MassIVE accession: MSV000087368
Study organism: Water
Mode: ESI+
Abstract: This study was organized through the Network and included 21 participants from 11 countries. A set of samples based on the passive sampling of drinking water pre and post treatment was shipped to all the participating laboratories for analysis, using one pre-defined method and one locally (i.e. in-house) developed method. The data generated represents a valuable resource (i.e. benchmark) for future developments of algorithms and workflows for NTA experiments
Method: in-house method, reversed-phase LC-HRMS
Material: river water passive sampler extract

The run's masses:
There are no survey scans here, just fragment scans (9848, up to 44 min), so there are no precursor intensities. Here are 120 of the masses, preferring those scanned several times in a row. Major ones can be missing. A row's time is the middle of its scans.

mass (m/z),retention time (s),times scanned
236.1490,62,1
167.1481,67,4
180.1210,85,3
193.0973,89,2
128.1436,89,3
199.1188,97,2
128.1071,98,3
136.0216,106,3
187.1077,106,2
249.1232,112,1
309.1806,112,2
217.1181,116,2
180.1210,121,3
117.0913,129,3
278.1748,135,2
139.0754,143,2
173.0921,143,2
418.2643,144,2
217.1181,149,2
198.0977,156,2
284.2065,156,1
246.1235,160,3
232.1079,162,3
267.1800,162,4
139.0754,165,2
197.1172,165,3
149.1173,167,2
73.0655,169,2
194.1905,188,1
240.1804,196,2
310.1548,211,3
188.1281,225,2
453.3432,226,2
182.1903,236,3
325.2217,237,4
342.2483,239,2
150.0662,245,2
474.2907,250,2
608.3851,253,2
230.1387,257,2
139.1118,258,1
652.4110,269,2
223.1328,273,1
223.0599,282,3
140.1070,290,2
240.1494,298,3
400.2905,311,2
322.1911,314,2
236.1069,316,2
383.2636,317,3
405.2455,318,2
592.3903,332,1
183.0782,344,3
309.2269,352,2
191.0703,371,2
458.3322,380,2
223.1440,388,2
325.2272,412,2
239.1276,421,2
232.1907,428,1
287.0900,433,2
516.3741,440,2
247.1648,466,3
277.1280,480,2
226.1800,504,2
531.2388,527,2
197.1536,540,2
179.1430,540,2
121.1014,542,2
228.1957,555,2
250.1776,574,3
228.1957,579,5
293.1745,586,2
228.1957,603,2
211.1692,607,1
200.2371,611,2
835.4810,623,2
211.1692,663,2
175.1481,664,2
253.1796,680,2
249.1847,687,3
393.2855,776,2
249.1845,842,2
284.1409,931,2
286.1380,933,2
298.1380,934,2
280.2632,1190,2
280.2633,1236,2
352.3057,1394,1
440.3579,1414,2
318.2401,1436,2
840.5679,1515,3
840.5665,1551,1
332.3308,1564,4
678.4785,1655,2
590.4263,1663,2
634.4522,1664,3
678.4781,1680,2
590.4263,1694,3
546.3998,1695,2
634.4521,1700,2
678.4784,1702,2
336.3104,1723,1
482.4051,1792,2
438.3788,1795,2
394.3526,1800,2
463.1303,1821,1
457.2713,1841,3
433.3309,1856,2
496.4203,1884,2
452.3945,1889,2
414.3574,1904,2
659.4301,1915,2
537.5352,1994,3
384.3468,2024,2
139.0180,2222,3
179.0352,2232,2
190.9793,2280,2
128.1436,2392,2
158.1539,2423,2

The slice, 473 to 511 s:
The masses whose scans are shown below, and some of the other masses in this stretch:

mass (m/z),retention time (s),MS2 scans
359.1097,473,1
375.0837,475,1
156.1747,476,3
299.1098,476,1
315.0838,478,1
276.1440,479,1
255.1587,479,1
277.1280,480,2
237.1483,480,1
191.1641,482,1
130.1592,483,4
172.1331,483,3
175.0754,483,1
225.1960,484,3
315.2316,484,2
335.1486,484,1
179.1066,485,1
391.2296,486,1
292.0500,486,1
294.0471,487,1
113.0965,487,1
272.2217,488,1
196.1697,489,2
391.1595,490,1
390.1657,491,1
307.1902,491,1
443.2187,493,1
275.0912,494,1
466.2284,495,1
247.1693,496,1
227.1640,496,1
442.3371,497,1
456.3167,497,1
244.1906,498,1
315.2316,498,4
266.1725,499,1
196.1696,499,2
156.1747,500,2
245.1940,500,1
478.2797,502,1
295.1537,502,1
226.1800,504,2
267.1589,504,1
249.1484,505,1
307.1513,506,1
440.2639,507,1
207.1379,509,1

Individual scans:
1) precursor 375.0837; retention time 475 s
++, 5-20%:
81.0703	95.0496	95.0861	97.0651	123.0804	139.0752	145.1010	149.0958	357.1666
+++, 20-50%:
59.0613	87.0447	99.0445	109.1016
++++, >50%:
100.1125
Small ions: 149.0958 C10H13O+, 145.1010 C11H13+, 123.0804 C8H11O+, 109.1016 C8H13+, 100.1125 C6H14N+, 99.0445 C5H7O2+, 97.0651 C6H9O+, 95.0496 C6H7O+, 81.0703 C6H9+. No formula scored well. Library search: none.

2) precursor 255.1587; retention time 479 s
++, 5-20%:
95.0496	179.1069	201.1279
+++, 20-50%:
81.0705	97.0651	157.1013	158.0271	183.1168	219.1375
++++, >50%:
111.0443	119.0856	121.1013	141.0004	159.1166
Ion C14H23O4+, likely [M+H]+ of C14H22O4; structure open.
Fragment ions:
  81.0705 C6H9+
  95.0496 C6H7O+
  97.0651 C6H9O+
  111.0443 C6H7O2+
  119.0856 C9H11+
  121.1013 C9H13+
  157.1013 C12H13+
  159.1166 C12H15+
  179.1069 C11H15O2+ (loss of C3H8O2)
  183.1168 C14H15+
  201.1279 C14H17O+ (loss of 3 H2O)
  219.1375 C14H19O2+ (loss of 2 H2O)

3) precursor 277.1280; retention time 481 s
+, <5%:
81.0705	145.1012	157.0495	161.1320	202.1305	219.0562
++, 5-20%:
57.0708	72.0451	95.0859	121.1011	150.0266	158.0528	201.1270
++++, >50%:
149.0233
Ion C12H21O7+, likely [M+H]+ of C12H20O7; structure open. Likely class: Carboxylic acids and derivatives.
Fragment ions:
  57.0708 C4H9+
  81.0705 C6H9+
  95.0859 C7H11+
  121.1011 C9H13+
  149.0233 C8H5O3+
  157.0495 C7H9O4+
Chance of each structure for C12H20O7 [M+H]+:
  Triethyl citrate, CCOC(=O)CC(O)(CC(=O)OCC)C(=O)OCC 0.10
  not listed 0.90

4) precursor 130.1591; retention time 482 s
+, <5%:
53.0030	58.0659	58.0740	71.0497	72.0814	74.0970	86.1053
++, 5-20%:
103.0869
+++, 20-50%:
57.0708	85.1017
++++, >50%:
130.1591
Ion formula C8H20N+; adduct and structure open. Likely class: Organonitrogen compounds.
Fragment ions:
  57.0708 C4H9+ (loss of C4H11N)
  58.0659 C3H8N+ (loss of C5H12)
  72.0814 C4H10N+ (loss of C4H10)
  74.0970 C4H12N+ (loss of C4H8)
  85.1017 C6H13+ (loss of C2H7N)
  130.1591 C8H20N+ precursor

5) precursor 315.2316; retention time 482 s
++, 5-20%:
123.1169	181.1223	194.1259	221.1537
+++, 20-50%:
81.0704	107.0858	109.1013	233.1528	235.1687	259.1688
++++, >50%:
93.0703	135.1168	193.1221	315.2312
Ion C21H31O2+, likely [M+H]+ of C21H30O2; structure open.
Fragment ions:
  81.0704 C6H9+
  93.0703 C7H9+
  107.0858 C8H11+
  109.1013 C8H13+
  123.1169 C9H15+
  135.1168 C10H15+
  181.1223 C11H17O2+
  193.1221 C12H17O2+
  221.1537 C14H21O2+ (loss of C7H10)
  233.1528 C15H21O2+ (loss of C6H10)
  235.1687 C15H23O2+ (loss of C6H8)
  259.1688 C17H23O2+ (loss of C4H8)
  315.2312 C21H31O2+ precursor
Chance of each structure for C21H30O2 [M+H]+:
  delta9-Tetrahydrocannabinol, CCCCCc1cc(O)c2c(c1)OC(C)(C)C1CCC(C)=CC21 0.21
  Cannabidiol, C=C(C)C1CCC(C)=CC1c1c(O)cc(CCCCC)cc1O 0.19
  Isotetrahydrocannabinol, C=C(C)C1CCC2(C)CC1c1c(O)cc(CCCCC)cc1O2 0.04
  C=C(C)C1CCC=C(C)C1c1c(O)cc(CCCCC)cc1O 0.04
  CC=CC1CCC(C)=CC1c1c(O)cc(CCCCC)cc1O 0.04
  not listed 0.48

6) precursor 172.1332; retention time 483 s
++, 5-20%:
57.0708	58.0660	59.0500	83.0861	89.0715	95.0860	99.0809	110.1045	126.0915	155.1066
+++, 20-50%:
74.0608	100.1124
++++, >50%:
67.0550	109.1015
Ion formula C9H18NO2+; adduct and structure open.
Fragment ions:
  57.0708 C4H9+
  59.0500 C3H7O+
  67.0550 C5H7+
  83.0861 C6H11+ (loss of C3H7NO2)
  95.0860 C7H11+ (loss of C2H7NO2)
  99.0809 C6H11O+ (loss of C3H7NO)
  109.1015 C8H13+ (loss of CH5NO2)
  155.1066 C9H15O2+ (loss of NH3)

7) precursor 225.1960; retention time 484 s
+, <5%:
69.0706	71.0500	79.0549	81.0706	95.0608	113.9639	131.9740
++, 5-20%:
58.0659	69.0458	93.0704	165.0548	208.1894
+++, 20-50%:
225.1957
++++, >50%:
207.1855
Ion C13H25N2O+, likely [M+H]+ of C13H24N2O; structure open.
Fragment ions:
  58.0659 C3H8N+
  93.0704 C7H9+
  95.0608 C5H7N2+
  207.1855 C13H23N2+ (loss of H2O)
  225.1957 C13H25N2O+ precursor
Chance of each structure for C13H24N2O [M+H]+:
  1-(1H-imidazol-2-yl)decan-1-ol, CCCCCCCCCC(O)c1ncc[nH]1 0.36
  1-(1H-imidazol-2-yl)decan-2-ol, CCCCCCCCC(O)Cc1ncc[nH]1 0.12
  CCCCCCCCCC(O)c1cnc[nH]1 (in silico) 0.04
  not listed 0.48

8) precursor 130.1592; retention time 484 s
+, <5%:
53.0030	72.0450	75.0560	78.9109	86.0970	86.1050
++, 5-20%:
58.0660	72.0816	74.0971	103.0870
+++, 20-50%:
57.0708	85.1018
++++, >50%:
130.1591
Ion formula C8H20N+; adduct and structure open. Likely class: Organonitrogen compounds.
Fragment ions:
  57.0708 C4H9+ (loss of C4H11N)
  58.0660 C3H8N+ (loss of C5H12)
  72.0816 C4H10N+ (loss of C4H10)
  74.0971 C4H12N+ (loss of C4H8)
  85.1018 C6H13+ (loss of C2H7N)
  86.0970 C5H12N+ (loss of C3H8)
  130.1591 C8H20N+ precursor

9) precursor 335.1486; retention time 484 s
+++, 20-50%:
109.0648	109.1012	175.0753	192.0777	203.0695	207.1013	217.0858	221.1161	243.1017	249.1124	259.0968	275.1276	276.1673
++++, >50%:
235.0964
Ion C18H23O6+, likely [M+H]+ of C18H22O6; structure open.
Fragment ions:
  109.0648 C7H9O+
  109.1012 C8H13+
  175.0753 C11H11O2+
  192.0777 C11H12O3+•
  203.0695 C12H11O3+
  207.1013 C12H15O3+
  217.0858 C13H13O3+
  235.0964 C13H15O4+
  243.1017 C15H15O3+ (loss of C3H8O3)
  249.1124 C14H17O4+ (loss of C4H6O2)
  259.0968 C15H15O4+ (loss of C3H8O2)
  275.1276 C16H19O4+ (loss of C2H4O2)

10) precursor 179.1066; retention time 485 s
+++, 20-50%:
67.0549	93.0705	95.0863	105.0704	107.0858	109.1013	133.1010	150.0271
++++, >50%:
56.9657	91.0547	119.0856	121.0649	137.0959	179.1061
Ion formula C11H15O2+; adduct and structure open.
Fragment ions:
  67.0549 C5H7+
  91.0547 C7H7+ (loss of C4H8O2)
  93.0705 C7H9+ (loss of C4H6O2)
  95.0863 C7H11+ (loss of C4H4O2)
  105.0704 C8H9+ (loss of C3H6O2)
  107.0858 C8H11+ (loss of C3H4O2)
  109.1013 C8H13+ (loss of C3H2O2)
  119.0856 C9H11+ (loss of C2H4O2)
  121.0649 C8H9O+ (loss of C3H6O)
  133.1010 C10H13+ (loss of CH2O2)
  137.0959 C9H13O+ (loss of C2H2O)
  179.1061 C11H15O2+ precursor

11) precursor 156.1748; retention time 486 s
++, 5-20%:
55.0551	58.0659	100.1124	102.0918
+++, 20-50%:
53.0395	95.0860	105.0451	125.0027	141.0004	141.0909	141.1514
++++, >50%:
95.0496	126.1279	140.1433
Ion formula C10H22N+; adduct and structure open.
Fragment ions:
  53.0395 C4H5+
  55.0551 C4H7+
  58.0659 C3H8N+ (loss of C7H14)
  100.1124 C6H14N+ (loss of C4H8)
  126.1279 C8H16N+ (loss of C2H6)
  140.1433 C9H18N+ (loss of CH4)

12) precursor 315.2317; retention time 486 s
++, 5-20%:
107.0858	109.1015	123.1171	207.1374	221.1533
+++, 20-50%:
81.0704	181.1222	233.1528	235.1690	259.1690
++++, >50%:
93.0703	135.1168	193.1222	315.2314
Ion C21H31O2+, likely [M+H]+ of C21H30O2; structure open.
Fragment ions:
  81.0704 C6H9+
  93.0703 C7H9+
  107.0858 C8H11+
  109.1015 C8H13+
  123.1171 C9H15+
  135.1168 C10H15+
  181.1222 C11H17O2+
  193.1222 C12H17O2+
  207.1374 C13H19O2+
  221.1533 C14H21O2+ (loss of C7H10)
  233.1528 C15H21O2+ (loss of C6H10)
  235.1690 C15H23O2+ (loss of C6H8)
  259.1690 C17H23O2+ (loss of C4H8)
  315.2314 C21H31O2+ precursor
Chance of each structure for C21H30O2 [M+H]+:
  delta9-Tetrahydrocannabinol, CCCCCc1cc(O)c2c(c1)OC(C)(C)C1CCC(C)=CC21 0.21
  Cannabidiol, C=C(C)C1CCC(C)=CC1c1c(O)cc(CCCCC)cc1O 0.19
  Isotetrahydrocannabinol, C=C(C)C1CCC2(C)CC1c1c(O)cc(CCCCC)cc1O2 0.04
  C=C(C)C1CCC=C(C)C1c1c(O)cc(CCCCC)cc1O 0.04
  CC=CC1CCC(C)=CC1c1c(O)cc(CCCCC)cc1O 0.04
  not listed 0.48

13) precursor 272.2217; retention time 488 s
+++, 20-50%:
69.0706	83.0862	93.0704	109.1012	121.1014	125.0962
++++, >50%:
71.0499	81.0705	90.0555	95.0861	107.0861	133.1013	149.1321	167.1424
Ion formula C15H30NO3+; adduct and structure open.
Fragment ions:
  69.0706 C5H9+
  71.0499 C4H7O+
  81.0705 C6H9+
  83.0862 C6H11+
  93.0704 C7H9+
  95.0861 C7H11+
  107.0861 C8H11+
  109.1012 C8H13+
  121.1014 C9H13+
  125.0962 C8H13O+
  133.1013 C10H13+
  149.1321 C11H17+
  167.1424 C11H19O+

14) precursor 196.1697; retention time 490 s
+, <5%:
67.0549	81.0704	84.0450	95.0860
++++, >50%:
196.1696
Ion formula C12H22NO+; adduct and structure open.
Fragment ions:
  67.0549 C5H7+
  81.0704 C6H9+
  84.0450 C4H6NO+
  95.0860 C7H11+
  196.1696 C12H22NO+ precursor
Chance of each structure for C12H21NO [M+H]+:
  N-prop-2-ynylnonanamide, C#CCNC(=O)CCCCCCCC 0.07
  CCCCCC=CCC1CCC(=O)N1 (in silico) 0.05
  not listed 0.88

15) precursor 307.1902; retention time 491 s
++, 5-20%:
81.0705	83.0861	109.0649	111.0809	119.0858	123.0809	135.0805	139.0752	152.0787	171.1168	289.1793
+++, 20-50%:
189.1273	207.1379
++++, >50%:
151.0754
Ion formula C18H27O4+; adduct and structure open.
Fragment ions:
  81.0705 C6H9+
  83.0861 C6H11+
  109.0649 C7H9O+
  111.0809 C7H11O+
  119.0858 C9H11+
  123.0809 C8H11O+
  135.0805 C9H11O+
  139.0752 C8H11O2+
  151.0754 C9H11O2+
  171.1168 C13H15+
  189.1273 C13H17O+
  207.1379 C13H19O2+
  289.1793 C18H25O3+ (loss of H2O)

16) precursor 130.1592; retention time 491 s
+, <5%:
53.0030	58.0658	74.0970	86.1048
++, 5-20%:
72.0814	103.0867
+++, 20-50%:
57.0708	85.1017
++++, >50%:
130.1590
Ion formula C8H20N+; adduct and structure open. Likely class: Organonitrogen compounds.
Fragment ions:
  57.0708 C4H9+ (loss of C4H11N)
  58.0658 C3H8N+ (loss of C5H12)
  72.0814 C4H10N+ (loss of C4H10)
  74.0970 C4H12N+ (loss of C4H8)
  85.1017 C6H13+ (loss of C2H7N)
  130.1590 C8H20N+ precursor

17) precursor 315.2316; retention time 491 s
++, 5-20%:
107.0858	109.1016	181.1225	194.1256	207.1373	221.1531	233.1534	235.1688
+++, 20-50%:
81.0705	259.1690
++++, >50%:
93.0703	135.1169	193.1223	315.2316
Ion C21H31O2+, likely [M+H]+ of C21H30O2; structure open.
Fragment ions:
  81.0705 C6H9+
  93.0703 C7H9+
  107.0858 C8H11+
  109.1016 C8H13+
  135.1169 C10H15+
  181.1225 C11H17O2+
  193.1223 C12H17O2+
  207.1373 C13H19O2+
  221.1531 C14H21O2+ (loss of C7H10)
  233.1534 C15H21O2+ (loss of C6H10)
  235.1688 C15H23O2+ (loss of C6H8)
  259.1690 C17H23O2+ (loss of C4H8)
  315.2316 C21H31O2+ precursor
Chance of each structure for C21H30O2 [M+H]+:
  delta9-Tetrahydrocannabinol, CCCCCc1cc(O)c2c(c1)OC(C)(C)C1CCC(C)=CC21 0.21
  Cannabidiol, C=C(C)C1CCC(C)=CC1c1c(O)cc(CCCCC)cc1O 0.19
  Isotetrahydrocannabinol, C=C(C)C1CCC2(C)CC1c1c(O)cc(CCCCC)cc1O2 0.04
  C=C(C)C1CCC=C(C)C1c1c(O)cc(CCCCC)cc1O 0.04
  CC=CC1CCC(C)=CC1c1c(O)cc(CCCCC)cc1O 0.04
  not listed 0.48

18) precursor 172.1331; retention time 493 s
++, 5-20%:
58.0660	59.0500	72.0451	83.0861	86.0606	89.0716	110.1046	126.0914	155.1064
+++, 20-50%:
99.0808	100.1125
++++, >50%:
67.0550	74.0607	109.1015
Ion formula C9H18NO2+; adduct and structure open.
Fragment ions:
  59.0500 C3H7O+
  67.0550 C5H7+
  83.0861 C6H11+ (loss of C3H7NO2)
  99.0808 C6H11O+ (loss of C3H7NO)
  109.1015 C8H13+ (loss of CH5NO2)
  155.1064 C9H15O2+ (loss of NH3)

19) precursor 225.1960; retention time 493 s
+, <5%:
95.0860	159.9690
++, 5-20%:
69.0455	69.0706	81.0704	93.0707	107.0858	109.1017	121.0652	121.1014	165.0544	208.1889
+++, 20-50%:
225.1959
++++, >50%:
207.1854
Ion C13H25N2O+, likely [M+H]+ of C13H24N2O; structure open.
Fragment ions:
  69.0455 C3H5N2+
  69.0706 C5H9+
  81.0704 C6H9+
  93.0707 C7H9+
  95.0860 C7H11+
  107.0858 C8H11+
  109.1017 C8H13+
  121.0652 C8H9O+
  121.1014 C9H13+
  207.1854 C13H23N2+ (loss of H2O)
  225.1959 C13H25N2O+ precursor
Chance of each structure for C13H24N2O [M+H]+:
  1-(1H-imidazol-2-yl)decan-1-ol, CCCCCCCCCC(O)c1ncc[nH]1 0.36
  1-(1H-imidazol-2-yl)decan-2-ol, CCCCCCCCC(O)Cc1ncc[nH]1 0.12
  CCCCCCCCCC(O)c1cnc[nH]1 (in silico) 0.04
  not listed 0.48

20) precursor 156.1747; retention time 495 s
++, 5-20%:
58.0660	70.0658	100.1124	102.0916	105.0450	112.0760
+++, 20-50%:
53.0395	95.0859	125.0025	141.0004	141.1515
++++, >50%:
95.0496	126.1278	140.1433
Ion formula C10H22N+; adduct and structure open.
Fragment ions:
  53.0395 C4H5+
  58.0660 C3H8N+ (loss of C7H14)
  70.0658 C4H8N+ (loss of C6H14)
  100.1124 C6H14N+ (loss of C4H8)
  126.1278 C8H16N+ (loss of C2H6)
  140.1433 C9H18N+ (loss of CH4)

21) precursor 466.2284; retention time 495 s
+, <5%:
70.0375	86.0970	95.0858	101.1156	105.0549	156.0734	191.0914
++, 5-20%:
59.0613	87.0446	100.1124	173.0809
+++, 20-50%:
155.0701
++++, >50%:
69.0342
Tentatively CC(O)CC(=O)OC(C)CC(=O)OC(C)CC(=O)OC(C)CC(=O)OC(C)CC(=O)O (C20H32O11, [M+NH4]+). Likely class: Carboxylic acids and derivatives.
Fragment ions:
  69.0342 C4H5O+
  87.0446 C4H7O2+
  105.0549 C4H9O3+
  155.0701 C8H11O3+
  173.0809 C8H13O4+
Chance of each structure for C20H32O11 [M+NH4]+:
  CC(O)CC(=O)OC(C)CC(=O)OC(C)CC(=O)OC(C)CC(=O)OC(C)CC(=O)O 0.65
  not listed 0.35

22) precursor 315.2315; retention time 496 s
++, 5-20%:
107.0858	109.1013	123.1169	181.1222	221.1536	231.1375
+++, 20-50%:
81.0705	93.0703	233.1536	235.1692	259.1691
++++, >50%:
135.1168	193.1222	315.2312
Ion C21H31O2+, likely [M+H]+ of C21H30O2; structure open.
Fragment ions:
  81.0705 C6H9+
  93.0703 C7H9+
  107.0858 C8H11+
  109.1013 C8H13+
  123.1169 C9H15+
  135.1168 C10H15+
  181.1222 C11H17O2+
  193.1222 C12H17O2+
  221.1536 C14H21O2+ (loss of C7H10)
  231.1375 C15H19O2+ (loss of C6H12)
  233.1536 C15H21O2+ (loss of C6H10)
  235.1692 C15H23O2+ (loss of C6H8)
  259.1691 C17H23O2+ (loss of C4H8)
  315.2312 C21H31O2+ precursor
Chance of each structure for C21H30O2 [M+H]+:
  delta9-Tetrahydrocannabinol, CCCCCc1cc(O)c2c(c1)OC(C)(C)C1CCC(C)=CC21 0.21
  Cannabidiol, C=C(C)C1CCC(C)=CC1c1c(O)cc(CCCCC)cc1O 0.19
  Isotetrahydrocannabinol, C=C(C)C1CCC2(C)CC1c1c(O)cc(CCCCC)cc1O2 0.04
  C=C(C)C1CCC=C(C)C1c1c(O)cc(CCCCC)cc1O 0.04
  CC=CC1CCC(C)=CC1c1c(O)cc(CCCCC)cc1O 0.04
  not listed 0.48

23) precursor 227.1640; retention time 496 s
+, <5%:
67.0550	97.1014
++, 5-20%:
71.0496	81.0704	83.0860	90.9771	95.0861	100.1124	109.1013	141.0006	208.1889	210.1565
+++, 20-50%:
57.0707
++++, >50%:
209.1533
Ion C13H23O3+, likely [M+H]+ of C13H22O3; structure open.
Fragment ions:
  57.0707 C4H9+
  71.0496 C4H7O+
  81.0704 C6H9+
  83.0860 C6H11+
  95.0861 C7H11+
  109.1013 C8H13+
  209.1533 C13H21O2+ (loss of H2O)

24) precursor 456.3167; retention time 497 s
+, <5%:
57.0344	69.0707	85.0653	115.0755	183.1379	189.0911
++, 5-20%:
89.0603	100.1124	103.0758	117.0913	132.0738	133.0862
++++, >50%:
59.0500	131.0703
Ion C21H46NO9+, likely [M+NH4]+ of C21H42O9; structure open.
Fragment ions:
  59.0500 C3H7O+
  85.0653 C5H9O+
  89.0603 C4H9O2+
  103.0758 C5H11O2+
  117.0913 C6H13O2+
  131.0703 C6H11O3+
  133.0862 C6H13O3+
  189.0911 C12H13O2+
Chance of each structure for C21H42O9 [M+NH4]+:
  CC(O)COC(C)COC(C)COC(C)COC(C)COC(C)COC(C)C(=O)O (in silico) 0.06
  CC(O)COC(C)COC(C)COC(C)COC(C)COC(C)COCCC(=O)O 0.04
  not listed 0.90

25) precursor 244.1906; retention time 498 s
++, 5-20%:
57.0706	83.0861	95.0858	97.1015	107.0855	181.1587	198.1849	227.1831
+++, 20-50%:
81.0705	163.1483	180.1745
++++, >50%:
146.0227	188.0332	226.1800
Comes out with scan 23, and together they fit one molecule, C13H22O3, as [M+H]+ there and [M+NH4]+ here. That would make the ion C13H26NO3+.
Fragment ions:
  57.0706 C4H9+
  81.0705 C6H9+
  83.0861 C6H11+
  95.0858 C7H11+
  97.1015 C7H13+
  107.0855 C8H11+
  163.1483 C12H19+
  180.1745 C12H22N+ (loss of CH2O2 + H2O)
  181.1587 C12H21O+ (loss of CH5NO2)
  198.1849 C12H24NO+ (loss of CH2O2)
  226.1800 C13H24NO2+ (loss of H2O)

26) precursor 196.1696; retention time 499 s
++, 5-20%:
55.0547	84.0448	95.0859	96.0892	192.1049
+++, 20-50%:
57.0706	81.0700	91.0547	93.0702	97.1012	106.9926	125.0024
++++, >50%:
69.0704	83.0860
Ion formula C12H22NO+; adduct and structure open.
Fragment ions:
  55.0547 C4H7+
  57.0706 C4H9+
  69.0704 C5H9+
  81.0700 C6H9+
  83.0860 C6H11+
  84.0448 C4H6NO+
  91.0547 C7H7+
  93.0702 C7H9+
  95.0859 C7H11+
  97.1012 C7H13+ (loss of C5H9NO)

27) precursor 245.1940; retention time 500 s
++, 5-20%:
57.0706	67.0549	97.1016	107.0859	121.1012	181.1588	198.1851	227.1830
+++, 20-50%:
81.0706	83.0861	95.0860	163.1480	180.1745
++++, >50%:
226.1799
Ion C13H26NO3+, likely [M+H]+ of C13H25NO3; structure open. What was isolated is the M+1 isotope of that ion.

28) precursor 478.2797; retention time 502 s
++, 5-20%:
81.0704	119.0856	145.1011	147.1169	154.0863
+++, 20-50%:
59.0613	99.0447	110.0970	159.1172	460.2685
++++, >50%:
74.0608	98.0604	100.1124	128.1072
Ion formula C26H40NO7+; adduct and structure open.
Fragment ions:
  74.0608 C3H8NO+
  81.0704 C6H9+
  98.0604 C5H8NO+
  99.0447 C5H7O2+
  100.1124 C6H14N+
  110.0970 C7H12N+
  119.0856 C9H11+
  128.1072 C7H14NO+
  145.1011 C11H13+
  147.1169 C11H15+
  154.0863 C8H12NO2+
  159.1172 C12H15+
  460.2685 C26H38NO6+ (loss of H2O)

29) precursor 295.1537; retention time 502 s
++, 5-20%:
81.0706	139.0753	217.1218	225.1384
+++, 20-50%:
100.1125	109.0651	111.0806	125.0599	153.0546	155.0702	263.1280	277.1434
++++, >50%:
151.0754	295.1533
Ion formula C16H23O5+; adduct and structure open.
Fragment ions:
  81.0706 C6H9+
  109.0651 C7H9O+
  111.0806 C7H11O+
  125.0599 C7H9O2+
  139.0753 C8H11O2+
  151.0754 C9H11O2+
  153.0546 C8H9O3+
  155.0702 C8H11O3+
  217.1218 C14H17O2+ (loss of C2H6O3)
  263.1280 C15H19O4+ (loss of CH4O)
  277.1434 C16H21O4+ (loss of H2O)
  295.1533 C16H23O5+ precursor

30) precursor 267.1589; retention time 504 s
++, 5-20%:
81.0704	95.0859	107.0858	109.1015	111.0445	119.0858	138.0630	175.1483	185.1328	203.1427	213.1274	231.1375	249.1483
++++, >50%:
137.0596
Ion formula C15H23O4+; adduct and structure open.
Fragment ions:
  81.0704 C6H9+
  95.0859 C7H11+
  107.0858 C8H11+
  109.1015 C8H13+
  111.0445 C6H7O2+
  119.0858 C9H11+
  137.0596 C8H9O2+
  175.1483 C13H19+ (loss of C2H4O4)
  185.1328 C14H17+
  203.1427 C14H19O+ (loss of CH2O2 + H2O)
  213.1274 C15H17O+ (loss of 3 H2O)
  231.1375 C15H19O2+ (loss of 2 H2O)
  249.1483 C15H21O3+ (loss of H2O)

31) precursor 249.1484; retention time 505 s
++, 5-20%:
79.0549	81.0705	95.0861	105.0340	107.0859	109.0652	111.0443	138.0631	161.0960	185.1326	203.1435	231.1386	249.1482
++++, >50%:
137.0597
Ion formula C15H21O3+; adduct and structure open.
Fragment ions:
  79.0549 C6H7+
  81.0705 C6H9+
  95.0861 C7H11+
  105.0340 C7H5O+
  107.0859 C8H11+
  109.0652 C7H9O+
  111.0443 C6H7O2+
  137.0597 C8H9O2+
  161.0960 C11H13O+ (loss of C4H8O2)
  185.1326 C14H17+ (loss of CH2O2 + H2O)
  203.1435 C14H19O+ (loss of CH2O2)
  231.1386 C15H19O2+ (loss of H2O)
  249.1482 C15H21O3+ precursor

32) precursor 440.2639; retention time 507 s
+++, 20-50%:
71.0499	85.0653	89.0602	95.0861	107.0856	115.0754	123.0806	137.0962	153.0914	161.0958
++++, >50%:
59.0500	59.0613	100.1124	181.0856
Ion formula C23H38NO7+; adduct and structure open.
Fragment ions:
  59.0500 C3H7O+
  71.0499 C4H7O+
  85.0653 C5H9O+
  89.0602 C4H9O2+
  95.0861 C7H11+
  107.0856 C8H11+
  115.0754 C6H11O2+
  123.0806 C8H11O+
  137.0962 C9H13O+
  153.0914 C9H13O2+
  161.0958 C11H13O+
  181.0856 C10H13O3+

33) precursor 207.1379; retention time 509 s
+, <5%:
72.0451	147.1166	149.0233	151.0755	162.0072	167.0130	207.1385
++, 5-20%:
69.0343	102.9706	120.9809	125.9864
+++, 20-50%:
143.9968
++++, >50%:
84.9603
Tentative composition C13H19O2+. This spectrum alone may not be enough to confirm it. Some main peaks are unassigned, so the spectrum may be mixed.

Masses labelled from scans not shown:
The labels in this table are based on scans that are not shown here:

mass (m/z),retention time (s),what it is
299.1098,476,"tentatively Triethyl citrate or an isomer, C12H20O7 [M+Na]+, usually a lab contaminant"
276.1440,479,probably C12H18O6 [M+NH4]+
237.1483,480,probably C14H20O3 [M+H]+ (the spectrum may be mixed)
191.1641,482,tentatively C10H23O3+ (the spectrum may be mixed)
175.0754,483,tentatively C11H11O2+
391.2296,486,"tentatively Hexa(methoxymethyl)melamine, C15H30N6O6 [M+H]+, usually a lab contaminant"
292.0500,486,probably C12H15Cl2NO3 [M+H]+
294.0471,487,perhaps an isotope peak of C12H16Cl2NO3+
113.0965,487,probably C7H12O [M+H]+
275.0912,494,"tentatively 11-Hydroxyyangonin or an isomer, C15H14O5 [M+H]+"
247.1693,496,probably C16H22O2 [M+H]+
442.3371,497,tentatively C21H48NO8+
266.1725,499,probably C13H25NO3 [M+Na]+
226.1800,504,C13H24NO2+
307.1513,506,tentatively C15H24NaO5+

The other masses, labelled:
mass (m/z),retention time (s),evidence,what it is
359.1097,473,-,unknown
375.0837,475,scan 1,unknown
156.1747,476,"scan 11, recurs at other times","C10H22N+ (perhaps background, or a peak's tail)"
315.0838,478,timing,"probably [M+K]+ of the molecule that gives 299.1098 (tentatively Triethyl citrate or an isomer), usually a lab contaminant"
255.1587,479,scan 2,probably C14H22O4 [M+H]+
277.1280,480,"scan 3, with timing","probably [M+H]+ of the molecule that gives 299.1098 (tentatively Triethyl citrate or an isomer), usually a lab contaminant"
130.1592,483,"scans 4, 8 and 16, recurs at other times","C8H20N+ (perhaps background, or a peak's tail)"
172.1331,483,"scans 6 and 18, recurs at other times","C9H18NO2+ (perhaps background, or a peak's tail)"
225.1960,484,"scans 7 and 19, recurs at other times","probably C13H24N2O [M+H]+ (perhaps background, or a peak's tail)"
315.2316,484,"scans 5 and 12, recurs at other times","probably C21H30O2 [M+H]+ (perhaps background, or a peak's tail)"
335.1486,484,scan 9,probably C18H22O6 [M+H]+
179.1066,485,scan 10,C11H15O2+
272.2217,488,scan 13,C15H30NO3+
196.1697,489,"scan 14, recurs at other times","C12H22NO+ (perhaps background, or a peak's tail)"
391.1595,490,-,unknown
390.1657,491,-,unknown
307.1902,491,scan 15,C18H27O4+
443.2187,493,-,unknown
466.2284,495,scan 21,"tentatively CC(O)CC(=O)OC(C)CC(=O)OC(C)CC(=O)OC(C)CC(=O)OC(C)CC(=O)O, C20H32O11 [M+NH4]+"
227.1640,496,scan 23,probably C13H22O3 [M+H]+
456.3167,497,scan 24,probably C21H42O9 [M+NH4]+
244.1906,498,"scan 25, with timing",probably [M+NH4]+ of the molecule that gives 227.1640 (C13H22O3)
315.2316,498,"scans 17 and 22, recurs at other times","probably C21H30O2 [M+H]+ (perhaps background, or a peak's tail)"
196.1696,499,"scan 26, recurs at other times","C12H22NO+ (perhaps background, or a peak's tail)"
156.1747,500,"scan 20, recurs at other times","C10H22N+ (perhaps background, or a peak's tail)"
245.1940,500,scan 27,perhaps an isotope peak of C13H26NO3+
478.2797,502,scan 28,C26H40NO7+
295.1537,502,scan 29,C16H23O5+
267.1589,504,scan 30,C15H23O4+
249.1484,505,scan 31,C15H21O3+
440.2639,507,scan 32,C23H38NO7+
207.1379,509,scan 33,tentatively C13H19O2+ (the spectrum may be mixed)

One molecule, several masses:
- At 476 s, 3 masses probably come from one molecule, tentatively Triethyl citrate or an isomer (C12H20O7), usually a lab contaminant: 299.1098 [M+Na]+, 277.1280 [M+H]+ and 315.0838 [M+K]+.
- At 496 s, 2 masses probably come from one molecule, C13H22O3: 227.1640 [M+H]+ and 244.1906 [M+NH4]+.